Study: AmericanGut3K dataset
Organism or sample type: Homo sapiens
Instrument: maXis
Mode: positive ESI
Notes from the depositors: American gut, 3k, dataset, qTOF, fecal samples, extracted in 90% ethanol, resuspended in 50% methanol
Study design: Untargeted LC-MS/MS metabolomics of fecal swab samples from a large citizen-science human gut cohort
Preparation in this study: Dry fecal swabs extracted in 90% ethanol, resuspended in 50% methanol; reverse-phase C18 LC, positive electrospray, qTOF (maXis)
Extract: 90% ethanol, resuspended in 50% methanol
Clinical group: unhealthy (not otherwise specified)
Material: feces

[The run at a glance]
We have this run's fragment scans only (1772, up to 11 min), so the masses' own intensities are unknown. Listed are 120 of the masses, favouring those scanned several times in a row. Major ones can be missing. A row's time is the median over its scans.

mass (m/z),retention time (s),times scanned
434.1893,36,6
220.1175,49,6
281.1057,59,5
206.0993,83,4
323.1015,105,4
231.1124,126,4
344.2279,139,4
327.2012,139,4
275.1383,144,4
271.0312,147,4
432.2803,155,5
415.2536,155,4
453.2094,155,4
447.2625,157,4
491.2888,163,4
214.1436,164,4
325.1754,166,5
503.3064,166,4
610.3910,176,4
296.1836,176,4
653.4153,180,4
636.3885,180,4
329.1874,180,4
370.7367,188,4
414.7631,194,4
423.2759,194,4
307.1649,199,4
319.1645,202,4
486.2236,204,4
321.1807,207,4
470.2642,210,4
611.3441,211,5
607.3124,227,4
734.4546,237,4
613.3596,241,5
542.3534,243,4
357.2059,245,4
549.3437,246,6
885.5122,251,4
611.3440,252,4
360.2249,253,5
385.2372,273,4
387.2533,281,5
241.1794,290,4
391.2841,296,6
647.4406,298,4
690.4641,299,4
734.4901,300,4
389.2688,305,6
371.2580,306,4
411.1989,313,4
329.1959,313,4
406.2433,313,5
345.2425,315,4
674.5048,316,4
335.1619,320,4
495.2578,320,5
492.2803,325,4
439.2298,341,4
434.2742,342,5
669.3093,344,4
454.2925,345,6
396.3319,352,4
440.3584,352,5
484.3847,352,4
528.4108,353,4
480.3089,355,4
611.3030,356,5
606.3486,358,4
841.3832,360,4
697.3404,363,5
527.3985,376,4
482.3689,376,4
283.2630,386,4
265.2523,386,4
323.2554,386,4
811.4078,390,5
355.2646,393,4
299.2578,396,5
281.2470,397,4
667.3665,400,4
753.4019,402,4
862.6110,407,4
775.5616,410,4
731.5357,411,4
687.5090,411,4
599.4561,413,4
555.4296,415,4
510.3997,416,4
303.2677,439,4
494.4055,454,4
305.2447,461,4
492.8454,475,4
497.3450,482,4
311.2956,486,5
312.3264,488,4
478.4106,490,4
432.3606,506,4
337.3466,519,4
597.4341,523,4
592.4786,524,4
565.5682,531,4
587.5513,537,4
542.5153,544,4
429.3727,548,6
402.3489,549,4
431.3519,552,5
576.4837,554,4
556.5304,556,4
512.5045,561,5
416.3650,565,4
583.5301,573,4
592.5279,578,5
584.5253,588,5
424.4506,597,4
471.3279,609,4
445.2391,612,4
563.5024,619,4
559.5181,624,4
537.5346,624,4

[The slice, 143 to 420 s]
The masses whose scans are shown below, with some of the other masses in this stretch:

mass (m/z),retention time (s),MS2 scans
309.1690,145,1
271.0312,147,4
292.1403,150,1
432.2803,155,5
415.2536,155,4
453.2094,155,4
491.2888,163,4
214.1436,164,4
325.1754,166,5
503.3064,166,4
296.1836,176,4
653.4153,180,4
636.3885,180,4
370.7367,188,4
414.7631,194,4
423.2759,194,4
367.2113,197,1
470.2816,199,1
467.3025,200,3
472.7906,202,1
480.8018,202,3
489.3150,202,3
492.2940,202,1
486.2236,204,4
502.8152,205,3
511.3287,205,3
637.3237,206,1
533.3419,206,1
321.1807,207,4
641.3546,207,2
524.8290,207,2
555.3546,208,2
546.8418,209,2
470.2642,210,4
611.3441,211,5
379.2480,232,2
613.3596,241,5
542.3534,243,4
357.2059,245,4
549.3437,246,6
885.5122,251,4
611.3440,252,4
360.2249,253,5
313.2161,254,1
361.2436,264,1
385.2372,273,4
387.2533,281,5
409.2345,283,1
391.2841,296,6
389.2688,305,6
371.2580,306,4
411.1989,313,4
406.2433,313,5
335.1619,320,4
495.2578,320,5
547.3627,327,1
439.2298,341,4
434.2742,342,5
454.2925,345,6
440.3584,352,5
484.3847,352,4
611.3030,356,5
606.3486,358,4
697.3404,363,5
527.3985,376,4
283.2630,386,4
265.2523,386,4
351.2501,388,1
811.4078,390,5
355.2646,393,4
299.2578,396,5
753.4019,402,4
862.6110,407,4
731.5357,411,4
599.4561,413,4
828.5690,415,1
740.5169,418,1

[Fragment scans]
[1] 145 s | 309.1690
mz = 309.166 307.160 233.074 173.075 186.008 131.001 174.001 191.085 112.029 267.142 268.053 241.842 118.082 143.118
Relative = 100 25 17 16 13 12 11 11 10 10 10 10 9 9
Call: Unassigned.

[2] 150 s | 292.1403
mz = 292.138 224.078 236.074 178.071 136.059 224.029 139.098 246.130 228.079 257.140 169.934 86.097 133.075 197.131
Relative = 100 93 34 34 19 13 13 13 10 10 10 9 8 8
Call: Neutral losses: C5H8 to 224.078. By mass alone: 133.075 C8H9N2+, 86.097 C5H12N+.

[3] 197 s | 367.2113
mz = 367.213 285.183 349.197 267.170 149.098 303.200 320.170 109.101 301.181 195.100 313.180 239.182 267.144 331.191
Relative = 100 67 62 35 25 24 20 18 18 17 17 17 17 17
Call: Ion C20H31O6+, likely [M+H]+ of C20H30O6; structure open.

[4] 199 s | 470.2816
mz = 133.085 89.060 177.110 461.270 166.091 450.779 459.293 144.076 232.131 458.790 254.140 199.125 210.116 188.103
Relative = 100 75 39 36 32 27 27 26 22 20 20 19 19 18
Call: By mass alone: 144.076 C5H10N3O2+, 89.060 C4H9O2+. Possible markers: 89.060 (polyethylene glycol unit).

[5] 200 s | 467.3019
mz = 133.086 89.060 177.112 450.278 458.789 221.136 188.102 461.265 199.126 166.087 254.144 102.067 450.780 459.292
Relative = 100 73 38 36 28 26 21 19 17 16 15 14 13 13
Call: Best ion formula, uncertain: C26H43O7+. This scan alone may not settle the call.

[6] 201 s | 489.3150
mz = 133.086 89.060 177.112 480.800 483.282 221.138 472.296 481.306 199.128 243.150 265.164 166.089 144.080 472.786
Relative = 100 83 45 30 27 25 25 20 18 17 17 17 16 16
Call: By mass alone: 144.080 C10H10N+, 133.086 C6H13O3+, 89.060 C4H9O2+. Possible markers: 133.086 (polyethylene glycol unit), 89.060 (polyethylene glycol unit).

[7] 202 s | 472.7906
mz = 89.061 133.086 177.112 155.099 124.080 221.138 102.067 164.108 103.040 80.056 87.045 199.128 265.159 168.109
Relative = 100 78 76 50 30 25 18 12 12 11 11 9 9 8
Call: By mass alone: 133.086 C6H13O3+, 103.040 C4H7O3+, 89.061 C4H9O2+. Possible markers: 133.086 (polyethylene glycol unit), 89.061 (polyethylene glycol unit).

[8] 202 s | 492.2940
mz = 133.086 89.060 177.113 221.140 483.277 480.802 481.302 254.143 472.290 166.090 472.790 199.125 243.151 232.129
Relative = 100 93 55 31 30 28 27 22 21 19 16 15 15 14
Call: By mass alone: 133.086 C6H13O3+, 89.060 C4H9O2+. Possible markers: 133.086 (polyethylene glycol unit), 89.060 (polyethylene glycol unit).

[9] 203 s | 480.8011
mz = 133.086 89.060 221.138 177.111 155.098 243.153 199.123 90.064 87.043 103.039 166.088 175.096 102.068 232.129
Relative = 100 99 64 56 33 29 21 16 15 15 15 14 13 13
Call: By mass alone: 133.086 C6H13O3+, 103.039 C4H7O3+, 89.060 C4H9O2+, 87.043 C4H7O2+. Possible markers: 133.086 (polyethylene glycol unit), 89.060 (polyethylene glycol unit).

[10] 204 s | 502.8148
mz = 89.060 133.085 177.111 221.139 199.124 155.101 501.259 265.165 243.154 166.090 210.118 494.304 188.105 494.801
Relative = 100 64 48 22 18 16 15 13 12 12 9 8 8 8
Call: By mass alone: 89.060 C4H9O2+. Possible markers: 89.060 (polyethylene glycol unit).

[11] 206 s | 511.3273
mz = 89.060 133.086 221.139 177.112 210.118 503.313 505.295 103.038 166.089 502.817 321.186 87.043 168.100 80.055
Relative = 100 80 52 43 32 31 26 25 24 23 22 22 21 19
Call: Best ion formula, uncertain: C28H47O8+. This scan alone may not settle the call. Much of the strong signal is not assigned to this ion.

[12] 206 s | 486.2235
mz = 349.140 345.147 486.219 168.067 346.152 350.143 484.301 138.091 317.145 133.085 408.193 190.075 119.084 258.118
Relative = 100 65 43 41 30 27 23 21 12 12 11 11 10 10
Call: Best ion formula, uncertain: C25H32N3O7+. This scan alone may not settle the call.
Annotated peaks: 486.219 C25H32N3O7+ (precursor) | 349.140 C17H21N2O6+ | 345.147 C23H21O3+ | 317.145 C14H23NO7+• | 168.067 C11H8N2+• | 138.091 C8H12NO+

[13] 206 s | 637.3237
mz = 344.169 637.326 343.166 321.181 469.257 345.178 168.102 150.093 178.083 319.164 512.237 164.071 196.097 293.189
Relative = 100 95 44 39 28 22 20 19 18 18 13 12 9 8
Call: Ion C34H45N4O8+, likely [2M+H]+ of C17H22N2O4; structure open. Another ion of the same compound would help confirm this.
Annotated peaks: 637.326 C34H45N4O8+ (precursor) | 512.237 C27H34N3O7+ | 344.169 C16H26NO7+ | 343.166 C19H23N2O4+ | 321.181 C17H25N2O4+ | 319.164 C17H23N2O4+ | 293.189 C21H25O+ | 196.097 C10H14NO3+ | 168.102 C9H14NO2+ | 164.071 C9H10NO2+

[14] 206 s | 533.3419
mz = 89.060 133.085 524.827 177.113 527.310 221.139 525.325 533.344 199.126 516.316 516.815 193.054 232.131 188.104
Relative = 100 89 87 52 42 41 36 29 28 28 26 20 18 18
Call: Neutral losses: NH3 to 516.316. By mass alone: 89.060 C4H9O2+. Possible markers: 89.060 (polyethylene glycol unit).

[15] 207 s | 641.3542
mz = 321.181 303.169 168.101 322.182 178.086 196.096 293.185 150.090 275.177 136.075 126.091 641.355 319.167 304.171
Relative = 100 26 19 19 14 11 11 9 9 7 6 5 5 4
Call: Best ion formula, uncertain: C34H49N4O8+. Another ion of the same compound would help confirm this.
Annotated peaks: 641.355 C34H49N4O8+ (precursor) | 321.181 C17H25N2O4+ | 303.169 C17H23N2O3+ | 293.185 C16H25N2O3+ | 275.177 C21H23+ | 196.096 C10H14NO3+ | 178.086 C10H12NO2+ | 168.101 C9H14NO2+ | 150.090 C9H12NO+ | 136.075 C8H10NO+ | 126.091 C7H12NO+

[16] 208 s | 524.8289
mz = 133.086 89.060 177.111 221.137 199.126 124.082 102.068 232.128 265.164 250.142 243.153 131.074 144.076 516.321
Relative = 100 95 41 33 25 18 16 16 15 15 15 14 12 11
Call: By mass alone: 133.086 C6H13O3+, 89.060 C4H9O2+. Possible markers: 133.086 (polyethylene glycol unit), 89.060 (polyethylene glycol unit).

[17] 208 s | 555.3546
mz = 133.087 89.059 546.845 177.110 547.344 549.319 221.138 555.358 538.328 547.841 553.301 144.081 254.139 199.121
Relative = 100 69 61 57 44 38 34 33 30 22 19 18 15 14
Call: Best ion formula, uncertain: C30H51O9+. This scan alone may not settle the call. Much of the strong signal is not assigned to this ion.

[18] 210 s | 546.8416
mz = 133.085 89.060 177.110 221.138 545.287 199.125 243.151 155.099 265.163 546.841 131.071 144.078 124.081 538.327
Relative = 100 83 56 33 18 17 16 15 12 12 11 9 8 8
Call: By mass alone: 131.071 C6H11O3+, 89.060 C4H9O2+. Possible markers: 89.060 (polyethylene glycol unit).

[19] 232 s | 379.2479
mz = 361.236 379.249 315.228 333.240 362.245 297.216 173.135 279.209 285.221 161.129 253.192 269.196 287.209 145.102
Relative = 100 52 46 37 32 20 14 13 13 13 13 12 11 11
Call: Ion C22H35O5+, likely [M+H]+ of C22H34O5; structure open.
Annotated peaks: 379.249 C22H35O5+ (precursor) | 362.245 C22H34O4+• | 361.236 C22H33O4+ (H2O lost) | 333.240 C21H33O3+ (CH2O2 lost) | 285.221 C20H29O+ (C2H6O4 lost) | 279.209 C21H27+

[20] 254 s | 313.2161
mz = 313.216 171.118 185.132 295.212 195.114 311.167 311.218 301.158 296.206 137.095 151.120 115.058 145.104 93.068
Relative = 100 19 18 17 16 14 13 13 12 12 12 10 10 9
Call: Ion formula C21H29O2+; adduct and structure open.

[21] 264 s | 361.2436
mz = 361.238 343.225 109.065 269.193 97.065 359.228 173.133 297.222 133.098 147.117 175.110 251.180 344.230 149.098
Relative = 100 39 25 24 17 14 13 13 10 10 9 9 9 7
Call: By mass alone: 147.117 C11H15+, 97.065 C6H9O+.

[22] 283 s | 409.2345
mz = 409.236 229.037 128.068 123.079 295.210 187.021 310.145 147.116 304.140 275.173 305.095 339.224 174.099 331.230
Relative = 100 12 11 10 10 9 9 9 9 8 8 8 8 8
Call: Ion formula C24H34NaO4+; adduct and structure open. Another ion of the same compound would help confirm this.

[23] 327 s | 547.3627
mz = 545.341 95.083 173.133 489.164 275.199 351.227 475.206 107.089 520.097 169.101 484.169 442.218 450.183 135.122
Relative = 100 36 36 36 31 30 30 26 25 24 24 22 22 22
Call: By mass alone: 173.133 C13H17+, 169.101 C13H13+.

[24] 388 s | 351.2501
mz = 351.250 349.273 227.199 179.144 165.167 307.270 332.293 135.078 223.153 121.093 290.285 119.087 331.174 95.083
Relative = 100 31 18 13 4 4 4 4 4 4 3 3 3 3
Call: Best ion formula, uncertain: C19H36NaO4+. Another ion of the same compound would help confirm this.

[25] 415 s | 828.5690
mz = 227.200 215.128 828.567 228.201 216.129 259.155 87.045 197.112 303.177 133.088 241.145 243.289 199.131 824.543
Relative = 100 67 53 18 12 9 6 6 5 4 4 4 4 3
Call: Best ion formula, uncertain: C41H82NO15+.
Candidates for C41H78O15 [M+NH4]+, with the chance of each: CCCCCCCCCCCC(=O)OCCOCCOCCOCCOCCOCCOCCOCCOCCOCCOC(=O)CCCCCCCC(=O)O (in silico), p=15% | something else, p=85%
Annotated peaks: 828.567 C41H82NO15+ (precursor) | 259.155 C13H23O5+ | 227.200 C14H27O2+ | 215.128 C11H19O4+ | 87.045 C4H7O2+

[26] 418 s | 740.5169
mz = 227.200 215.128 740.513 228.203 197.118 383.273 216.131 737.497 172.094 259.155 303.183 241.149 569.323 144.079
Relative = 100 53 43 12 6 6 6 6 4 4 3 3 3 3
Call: Ion C37H74NO13+, likely [M+NH4]+ of C37H70O13; structure open. This scan alone may not settle the call.
Candidates for C37H70O13 [M+NH4]+, with the chance of each: CCCCCCCCCCCC(=O)OCCOCCOCCOCCOCCOCCOCCOCCOC(=O)CCCCCCCC(=O)O (in silico), p=12% | C#CCOCCOCCOCCOCCOCCOCCOCCOCCOCCOCCOCCOC(=O)CCCCCCCCCCC, p=3% | something else, p=85%
Annotated peaks: 740.513 C37H74NO13+ (precursor) | 383.273 C29H35+ | 227.200 C14H27O2+ | 215.128 C11H19O4+ | 197.118 C11H17O3+

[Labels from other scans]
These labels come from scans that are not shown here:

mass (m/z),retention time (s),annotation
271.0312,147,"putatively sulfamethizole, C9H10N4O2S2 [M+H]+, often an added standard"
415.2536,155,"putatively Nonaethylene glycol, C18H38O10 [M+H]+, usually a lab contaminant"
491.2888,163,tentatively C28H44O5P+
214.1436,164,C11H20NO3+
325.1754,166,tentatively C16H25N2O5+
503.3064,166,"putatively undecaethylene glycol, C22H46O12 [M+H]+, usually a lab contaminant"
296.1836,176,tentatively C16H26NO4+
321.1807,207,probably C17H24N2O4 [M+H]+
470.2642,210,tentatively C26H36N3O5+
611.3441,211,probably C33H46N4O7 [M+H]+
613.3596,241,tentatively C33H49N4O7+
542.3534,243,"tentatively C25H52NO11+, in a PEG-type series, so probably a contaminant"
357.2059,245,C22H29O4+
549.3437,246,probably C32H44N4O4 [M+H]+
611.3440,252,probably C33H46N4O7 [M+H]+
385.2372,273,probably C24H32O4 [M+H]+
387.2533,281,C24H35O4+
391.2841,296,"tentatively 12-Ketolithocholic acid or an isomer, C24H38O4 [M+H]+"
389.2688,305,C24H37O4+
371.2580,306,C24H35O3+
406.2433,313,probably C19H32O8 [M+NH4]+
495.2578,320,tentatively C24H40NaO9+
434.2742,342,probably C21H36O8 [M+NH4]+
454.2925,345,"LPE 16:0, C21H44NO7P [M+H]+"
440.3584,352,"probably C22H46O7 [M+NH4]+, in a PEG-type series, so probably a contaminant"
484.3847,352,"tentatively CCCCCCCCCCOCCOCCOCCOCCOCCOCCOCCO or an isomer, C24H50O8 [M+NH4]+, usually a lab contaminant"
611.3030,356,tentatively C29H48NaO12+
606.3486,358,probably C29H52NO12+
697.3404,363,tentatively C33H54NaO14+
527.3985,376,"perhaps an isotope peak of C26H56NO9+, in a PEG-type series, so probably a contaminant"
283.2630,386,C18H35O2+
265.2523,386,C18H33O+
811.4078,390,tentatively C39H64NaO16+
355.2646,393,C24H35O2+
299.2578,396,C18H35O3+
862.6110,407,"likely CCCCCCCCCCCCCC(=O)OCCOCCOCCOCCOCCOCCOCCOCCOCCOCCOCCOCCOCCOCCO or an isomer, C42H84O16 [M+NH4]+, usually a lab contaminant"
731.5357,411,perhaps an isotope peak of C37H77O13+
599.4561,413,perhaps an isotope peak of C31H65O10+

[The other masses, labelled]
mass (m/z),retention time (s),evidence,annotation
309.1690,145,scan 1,unassigned
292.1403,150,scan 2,unassigned
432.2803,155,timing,"probably [M+NH4]+ of the molecule that gives 415.2536 (putatively Nonaethylene glycol), usually a lab contaminant"
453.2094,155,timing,"probably [M+K]+ of the molecule that gives 415.2536 (putatively Nonaethylene glycol), usually a lab contaminant"
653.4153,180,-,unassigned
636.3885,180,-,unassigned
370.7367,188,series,"likely a PEG-type polymer or detergent, one of a series 44.026 Da apart in neutral mass"
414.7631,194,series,"likely a PEG-type polymer or detergent, one of a series 44.026 Da apart in neutral mass"
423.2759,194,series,"likely a PEG-type polymer or detergent, one of a series 44.026 Da apart in neutral mass"
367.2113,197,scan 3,probably C20H30O6 [M+H]+
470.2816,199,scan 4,unassigned
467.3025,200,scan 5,"tentatively C26H43O7+, in a PEG-type series, so probably a contaminant"
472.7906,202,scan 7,unassigned
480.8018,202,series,"likely a PEG-type polymer or detergent, one of a series 44.026 Da apart in neutral mass"
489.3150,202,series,"likely a PEG-type polymer or detergent, one of a series 44.026 Da apart in neutral mass"
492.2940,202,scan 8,unassigned
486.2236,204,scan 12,tentatively C25H32N3O7+
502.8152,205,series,"likely a PEG-type polymer or detergent, one of a series 44.026 Da apart in neutral mass"
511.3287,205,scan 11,"tentatively C28H47O8+ (the spectrum may be mixed), in a PEG-type series, so probably a contaminant"
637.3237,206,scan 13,probably C17H22N2O4 [2M+H]+
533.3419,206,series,"likely a PEG-type polymer or detergent, one of a series 44.026 Da apart in neutral mass"
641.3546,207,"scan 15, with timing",probably [2M+H]+ of the molecule that gives 321.1807 (C17H24N2O4)
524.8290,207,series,"likely a PEG-type polymer or detergent, one of a series 44.026 Da apart in neutral mass"
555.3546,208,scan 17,"tentatively C30H51O9+ (the spectrum may be mixed), in a PEG-type series, so probably a contaminant"
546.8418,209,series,"likely a PEG-type polymer or detergent, one of a series 44.026 Da apart in neutral mass"
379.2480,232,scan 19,probably C22H34O5 [M+H]+
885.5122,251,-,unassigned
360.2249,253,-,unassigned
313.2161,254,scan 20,probably C21H29O2+
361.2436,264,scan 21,unassigned
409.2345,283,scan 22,probably C24H34NaO4+
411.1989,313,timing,probably [M+Na]+ of the molecule that gives 406.2433 (C19H32O8)
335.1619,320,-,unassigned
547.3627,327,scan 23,unassigned
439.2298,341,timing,probably [M+Na]+ of the molecule that gives 434.2742 (C21H36O8)
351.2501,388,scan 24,tentatively C19H36NaO4+
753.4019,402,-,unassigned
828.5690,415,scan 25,tentatively C41H82NO15+
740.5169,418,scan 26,probably C37H70O13 [M+NH4]+

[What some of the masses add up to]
- At 155 s, 3 masses probably come from one molecule, putatively Nonaethylene glycol (C18H38O10), usually a lab contaminant: 415.2536 [M+H]+, 432.2803 [M+NH4]+ and 453.2094 [M+K]+.
- At 207 s, 2 masses probably come from one molecule, C17H24N2O4: 321.1807 [M+H]+ and 641.3546 [2M+H]+.
- At 313 s, 2 masses probably come from one molecule, C19H32O8: 406.2433 [M+NH4]+ and 411.1989 [M+Na]+.
- At 342 s, 2 masses probably come from one molecule, C21H36O8: 434.2742 [M+NH4]+ and 439.2298 [M+Na]+.